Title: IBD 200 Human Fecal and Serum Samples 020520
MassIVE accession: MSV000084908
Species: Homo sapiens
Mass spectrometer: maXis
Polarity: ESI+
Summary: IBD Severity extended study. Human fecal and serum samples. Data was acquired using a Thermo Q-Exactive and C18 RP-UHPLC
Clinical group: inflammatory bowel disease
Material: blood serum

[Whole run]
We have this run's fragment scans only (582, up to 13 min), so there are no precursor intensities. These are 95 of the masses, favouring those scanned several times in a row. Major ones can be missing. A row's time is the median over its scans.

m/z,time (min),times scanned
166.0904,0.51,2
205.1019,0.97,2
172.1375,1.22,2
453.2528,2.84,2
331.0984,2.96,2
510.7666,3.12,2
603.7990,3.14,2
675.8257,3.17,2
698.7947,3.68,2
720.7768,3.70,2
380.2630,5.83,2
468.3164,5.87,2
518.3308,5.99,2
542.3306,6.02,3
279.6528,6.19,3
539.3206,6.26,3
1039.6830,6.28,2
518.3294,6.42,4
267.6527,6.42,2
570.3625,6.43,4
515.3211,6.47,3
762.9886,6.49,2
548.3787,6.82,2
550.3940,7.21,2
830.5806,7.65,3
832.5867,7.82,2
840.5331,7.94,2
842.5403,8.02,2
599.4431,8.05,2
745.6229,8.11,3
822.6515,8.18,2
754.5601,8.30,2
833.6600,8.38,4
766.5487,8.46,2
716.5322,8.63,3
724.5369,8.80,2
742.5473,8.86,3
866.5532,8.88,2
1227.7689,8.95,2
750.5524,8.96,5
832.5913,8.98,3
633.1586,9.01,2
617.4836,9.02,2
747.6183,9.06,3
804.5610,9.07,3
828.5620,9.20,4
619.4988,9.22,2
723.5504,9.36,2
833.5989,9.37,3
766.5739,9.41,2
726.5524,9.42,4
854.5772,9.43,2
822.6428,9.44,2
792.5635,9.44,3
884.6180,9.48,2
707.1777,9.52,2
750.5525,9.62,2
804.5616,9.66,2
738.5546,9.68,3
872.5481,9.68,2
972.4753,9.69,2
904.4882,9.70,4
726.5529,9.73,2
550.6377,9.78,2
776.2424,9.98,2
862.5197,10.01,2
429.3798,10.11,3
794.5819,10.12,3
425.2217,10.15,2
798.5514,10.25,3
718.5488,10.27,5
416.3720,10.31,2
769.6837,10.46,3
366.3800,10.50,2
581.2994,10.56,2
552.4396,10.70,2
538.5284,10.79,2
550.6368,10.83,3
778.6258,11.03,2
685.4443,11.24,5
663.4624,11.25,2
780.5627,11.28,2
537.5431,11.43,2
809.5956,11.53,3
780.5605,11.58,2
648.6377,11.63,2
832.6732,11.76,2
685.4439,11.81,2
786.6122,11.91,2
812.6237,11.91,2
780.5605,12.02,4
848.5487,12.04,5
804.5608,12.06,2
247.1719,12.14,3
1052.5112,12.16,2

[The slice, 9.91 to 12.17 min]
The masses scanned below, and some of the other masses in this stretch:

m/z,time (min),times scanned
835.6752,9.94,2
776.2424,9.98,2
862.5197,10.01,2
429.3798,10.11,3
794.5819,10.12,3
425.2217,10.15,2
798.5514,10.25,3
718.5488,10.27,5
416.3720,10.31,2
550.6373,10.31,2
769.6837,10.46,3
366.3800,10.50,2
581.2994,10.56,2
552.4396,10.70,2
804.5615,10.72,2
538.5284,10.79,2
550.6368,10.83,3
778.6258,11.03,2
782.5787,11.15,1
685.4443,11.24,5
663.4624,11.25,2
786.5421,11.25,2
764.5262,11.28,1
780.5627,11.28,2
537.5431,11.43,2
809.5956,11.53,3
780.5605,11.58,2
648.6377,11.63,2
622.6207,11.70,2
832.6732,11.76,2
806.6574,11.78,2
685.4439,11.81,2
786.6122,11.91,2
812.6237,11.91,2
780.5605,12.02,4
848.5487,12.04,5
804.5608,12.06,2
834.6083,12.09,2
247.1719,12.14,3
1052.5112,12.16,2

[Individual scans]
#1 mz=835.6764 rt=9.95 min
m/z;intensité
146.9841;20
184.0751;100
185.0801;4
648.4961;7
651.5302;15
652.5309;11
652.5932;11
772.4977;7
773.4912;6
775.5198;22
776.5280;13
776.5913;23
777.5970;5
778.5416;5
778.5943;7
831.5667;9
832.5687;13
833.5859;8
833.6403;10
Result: Composition C47H93N2NaO6P+; not identified further. Estimated probability 0.93. Class: Sphingolipids. This scan alone may not settle the call.
Fragment ions: 776.5913 C44H84NNaO6P+ loss of C3H9N | 146.9841 C4H4O4P+

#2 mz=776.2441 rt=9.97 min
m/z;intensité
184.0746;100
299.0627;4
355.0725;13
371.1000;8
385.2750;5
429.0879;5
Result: Reads as siloxane background ion. This scan alone may not settle the call. Estimated probability 0.93.

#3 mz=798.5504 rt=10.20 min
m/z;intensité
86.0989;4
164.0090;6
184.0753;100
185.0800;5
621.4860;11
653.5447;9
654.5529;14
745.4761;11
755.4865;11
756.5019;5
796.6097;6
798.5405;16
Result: Best ion formula, uncertain: C45H78NNaO7P+. This ion alone may not settle the call. Estimated probability 0.86.

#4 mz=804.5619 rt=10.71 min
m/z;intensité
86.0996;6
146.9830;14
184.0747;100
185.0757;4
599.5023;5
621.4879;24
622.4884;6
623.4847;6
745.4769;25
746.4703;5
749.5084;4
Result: Likely the lipid PC 38:7 (C46H78NO8P, [M+H]+). This scan alone may not settle the call. Estimated probability 0.71.
Fragment ions: 749.5084 C43H74O8P+ loss of C3H5N | 746.4703 C42H69NO8P+ loss of C4H10 | 745.4769 C43H70O8P+ loss of C3H9N | 599.5023 C39H67O4+ | 146.9830 C4H4O4P+

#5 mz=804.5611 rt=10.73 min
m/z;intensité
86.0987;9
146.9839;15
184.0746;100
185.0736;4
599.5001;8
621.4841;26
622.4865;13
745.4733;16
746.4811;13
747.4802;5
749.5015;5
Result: Likely the lipid PC 38:7 (C46H78NO8P, [M+H]+). This scan alone may not settle the call. Estimated probability 0.82.
Fragment ions: 746.4811 C42H69NO8P+ loss of C4H10 | 745.4733 C43H70O8P+ loss of C3H9N | 146.9839 C4H4O4P+

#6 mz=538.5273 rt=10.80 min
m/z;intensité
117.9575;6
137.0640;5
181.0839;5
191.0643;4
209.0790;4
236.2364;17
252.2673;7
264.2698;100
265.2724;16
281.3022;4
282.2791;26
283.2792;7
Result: Likely the lipid Cer 34:1;O2 (C34H67NO3, [M+H]+). Estimated probability 0.73.
Fragment ions: 282.2791 C18H36NO+ | 264.2698 C18H34N+ | 252.2673 C17H34N+ | 236.2364 C16H30N+

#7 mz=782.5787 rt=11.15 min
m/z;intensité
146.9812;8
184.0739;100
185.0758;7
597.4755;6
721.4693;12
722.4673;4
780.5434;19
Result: Best ion formula, uncertain: C44H81NO8P+. Estimated probability 0.70.

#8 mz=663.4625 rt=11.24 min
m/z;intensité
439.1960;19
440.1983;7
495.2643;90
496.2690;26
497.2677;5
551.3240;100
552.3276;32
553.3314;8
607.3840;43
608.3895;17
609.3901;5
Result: Likely Tris(2,4-di-tert-butylphenyl)phosphate, CC(C)(C)c1ccc(OP(=O)(Oc2ccc(C(C)(C)C)cc2C(C)(C)C)Oc2ccc(C(C)(C)C)cc2C(C)(C)C)c(C(C)(C)C)c1 (C42H63O4P, [M+H]+). Estimated probability 0.83.
Fragment ions: 607.3840 C38H56O4P+ loss of C4H8 | 551.3240 C34H48O4P+ | 495.2643 C30H40O4P+
Possible structures for C42H63O4P [M+H]+ (probability): 0.83 Tris(2,4-di-tert-butylphenyl)phosphate, CC(C)(C)c1ccc(OP(=O)(Oc2ccc(C(C)(C)C)cc2C(C)(C)C)Oc2ccc(C(C)(C)C)cc2C(C)(C)C)c(C(C)(C)C)c1 | 0.17 not listed

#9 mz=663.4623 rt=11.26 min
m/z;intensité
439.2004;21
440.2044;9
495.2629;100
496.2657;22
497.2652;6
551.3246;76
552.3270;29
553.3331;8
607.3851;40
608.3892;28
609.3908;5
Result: Likely Tris(2,4-di-tert-butylphenyl)phosphate, CC(C)(C)c1ccc(OP(=O)(Oc2ccc(C(C)(C)C)cc2C(C)(C)C)Oc2ccc(C(C)(C)C)cc2C(C)(C)C)c(C(C)(C)C)c1 (C42H63O4P, [M+H]+). Estimated probability 0.84.
Fragment ions: 607.3851 C38H56O4P+ loss of C4H8 | 551.3246 C34H48O4P+ | 495.2629 C30H40O4P+ | 439.2004 C26H32O4P+
Possible structures for C42H63O4P [M+H]+ (probability): 0.84 Tris(2,4-di-tert-butylphenyl)phosphate, CC(C)(C)c1ccc(OP(=O)(Oc2ccc(C(C)(C)C)cc2C(C)(C)C)Oc2ccc(C(C)(C)C)cc2C(C)(C)C)c(C(C)(C)C)c1 | 0.16 not listed

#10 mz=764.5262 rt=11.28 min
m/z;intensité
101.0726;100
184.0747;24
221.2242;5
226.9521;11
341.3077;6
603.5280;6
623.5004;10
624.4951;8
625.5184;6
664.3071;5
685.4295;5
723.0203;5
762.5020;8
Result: Best ion formula, uncertain: C43H75NO8P+.

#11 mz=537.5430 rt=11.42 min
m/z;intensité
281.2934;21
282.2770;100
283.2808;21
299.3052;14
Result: Tentatively N-[2-(hexadecanoylamino)ethyl]hexadecanamide, CCCCCCCCCCCCCCCC(=O)NCCNC(=O)CCCCCCCCCCCCCCC or a related isomer (C34H68N2O2, [M+H]+). Estimated probability 0.66. Class: Fatty Acyls.
Fragment ions: 299.3052 C18H39N2O+ | 282.2770 C18H36NO+ | 281.2934 C18H37N2+

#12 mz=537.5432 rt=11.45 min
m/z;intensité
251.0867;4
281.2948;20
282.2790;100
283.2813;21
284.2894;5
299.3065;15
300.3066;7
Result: Tentatively N-[2-(hexadecanoylamino)ethyl]hexadecanamide, CCCCCCCCCCCCCCCC(=O)NCCNC(=O)CCCCCCCCCCCCCCC or a related isomer (C34H68N2O2, [M+H]+). Estimated probability 0.67.
Fragment ions: 299.3065 C18H39N2O+ | 282.2790 C18H36NO+ | 281.2948 C18H37N2+

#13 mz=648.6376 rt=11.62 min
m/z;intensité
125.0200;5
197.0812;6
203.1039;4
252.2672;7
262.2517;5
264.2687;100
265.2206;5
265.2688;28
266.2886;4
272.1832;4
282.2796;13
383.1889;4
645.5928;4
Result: Tentatively the lipid Cer 42:2;O2 (C42H81NO3, [M+H]+). Estimated probability 0.59.
Fragment ions: 282.2796 C18H36NO+ | 264.2687 C18H34N+ | 262.2517 C18H32N+ | 252.2672 C17H34N+

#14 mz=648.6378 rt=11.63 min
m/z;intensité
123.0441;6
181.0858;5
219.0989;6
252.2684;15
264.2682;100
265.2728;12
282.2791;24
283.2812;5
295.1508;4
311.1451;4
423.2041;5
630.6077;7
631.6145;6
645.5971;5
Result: Tentatively the lipid Cer 42:2;O2 (C42H81NO3, [M+H]+). Estimated probability 0.60.
Fragment ions: 282.2791 C18H36NO+ | 264.2682 C18H34N+ | 252.2684 C17H34N+ | 181.0858 C10H13O3+ | 123.0441 C7H7O2+

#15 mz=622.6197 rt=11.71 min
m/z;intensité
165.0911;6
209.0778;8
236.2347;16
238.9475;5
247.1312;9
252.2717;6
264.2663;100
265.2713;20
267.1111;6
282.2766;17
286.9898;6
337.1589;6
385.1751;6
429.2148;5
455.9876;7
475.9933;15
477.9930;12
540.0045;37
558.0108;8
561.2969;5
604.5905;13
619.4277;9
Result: C40H80NO3+; most likely C40H79NO3 as [M+H]+. No structure assigned. This scan alone may not settle the call. Estimated probability 0.76.
Fragment ions: 282.2766 C18H36NO+ | 264.2663 C18H34N+ | 236.2347 C16H30N+ | 165.0911 C10H13O2+

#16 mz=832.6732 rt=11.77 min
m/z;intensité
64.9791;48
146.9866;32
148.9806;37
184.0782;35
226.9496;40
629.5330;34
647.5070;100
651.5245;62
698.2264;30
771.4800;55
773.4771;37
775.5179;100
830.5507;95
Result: Best ion formula, uncertain: C47H95NO8P+. This scan alone may not settle the call.

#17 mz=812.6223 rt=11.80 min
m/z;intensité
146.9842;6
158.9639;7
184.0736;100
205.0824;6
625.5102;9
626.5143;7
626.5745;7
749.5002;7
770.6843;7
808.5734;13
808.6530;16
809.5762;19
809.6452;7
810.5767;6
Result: Likely the lipid PC 38:3 (C46H86NO8P, [M+H]+). Estimated probability 0.73.
Fragment ions: 626.5143 C33H73NO7P+ | 146.9842 C4H4O4P+

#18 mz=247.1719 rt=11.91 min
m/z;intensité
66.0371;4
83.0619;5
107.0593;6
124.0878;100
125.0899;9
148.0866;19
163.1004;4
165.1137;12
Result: Best ion formula, uncertain: C16H23O2+. Estimated probability 0.54.

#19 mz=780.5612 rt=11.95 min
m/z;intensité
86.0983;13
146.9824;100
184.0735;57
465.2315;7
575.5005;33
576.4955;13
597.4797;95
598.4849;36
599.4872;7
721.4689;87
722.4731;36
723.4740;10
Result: C42H80NNaO8P+; most likely C42H80NO8P as [M+Na]+. No structure assigned. Estimated probability 0.73. Class: Glycerophospholipids.
Fragment ions: 721.4689 C39H71NaO8P+ loss of C3H9N

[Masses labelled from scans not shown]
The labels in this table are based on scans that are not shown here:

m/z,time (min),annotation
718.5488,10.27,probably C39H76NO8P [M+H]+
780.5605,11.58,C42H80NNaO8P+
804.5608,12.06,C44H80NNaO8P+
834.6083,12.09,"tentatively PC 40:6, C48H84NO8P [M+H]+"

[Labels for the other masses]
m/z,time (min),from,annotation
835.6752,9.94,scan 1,probably C47H93N2NaO6P+
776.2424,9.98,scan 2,probably a siloxane background ion
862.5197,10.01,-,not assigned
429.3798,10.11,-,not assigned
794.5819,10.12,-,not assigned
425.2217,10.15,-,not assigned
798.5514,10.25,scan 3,tentatively C45H78NNaO7P+
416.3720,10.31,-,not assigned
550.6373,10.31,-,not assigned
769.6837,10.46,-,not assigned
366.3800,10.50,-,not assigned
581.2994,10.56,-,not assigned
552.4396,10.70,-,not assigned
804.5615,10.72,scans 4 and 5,"likely PC 38:7, C46H78NO8P [M+H]+"
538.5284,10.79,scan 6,"likely Cer 34:1;O2, C34H67NO3 [M+H]+"
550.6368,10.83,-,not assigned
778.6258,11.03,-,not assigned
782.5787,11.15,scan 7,tentatively C44H81NO8P+
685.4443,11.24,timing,"probably [M+Na]+ of the molecule that gives 663.4624 (likely Tris(2,4-di-tert-butylphenyl)phosphate), usually a lab contaminant"
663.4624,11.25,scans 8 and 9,"likely Tris(2,4-di-tert-butylphenyl)phosphate, C42H63O4P [M+H]+, usually a lab contaminant"
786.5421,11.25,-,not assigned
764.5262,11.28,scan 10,tentatively C43H75NO8P+
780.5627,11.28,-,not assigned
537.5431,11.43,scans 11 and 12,"tentatively N-[2-(hexadecanoylamino)ethyl]hexadecanamide or an isomer, C34H68N2O2 [M+H]+, usually a lab contaminant"
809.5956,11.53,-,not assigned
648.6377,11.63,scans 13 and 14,"tentatively Cer 42:2;O2, C42H81NO3 [M+H]+"
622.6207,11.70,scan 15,probably C40H79NO3 [M+H]+
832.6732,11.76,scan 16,tentatively C47H95NO8P+
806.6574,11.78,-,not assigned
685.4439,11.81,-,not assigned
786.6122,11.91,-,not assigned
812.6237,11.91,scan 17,"likely PC 38:3, C46H86NO8P [M+H]+"
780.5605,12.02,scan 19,probably C42H80NO8P [M+Na]+
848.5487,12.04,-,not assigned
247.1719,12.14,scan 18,tentatively C16H23O2+
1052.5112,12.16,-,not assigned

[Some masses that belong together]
- At 11.25 min, 2 masses probably come from one molecule, likely Tris(2,4-di-tert-butylphenyl)phosphate (C42H63O4P), usually a lab contaminant: 663.4624 [M+H]+ and 685.4443 [M+Na]+.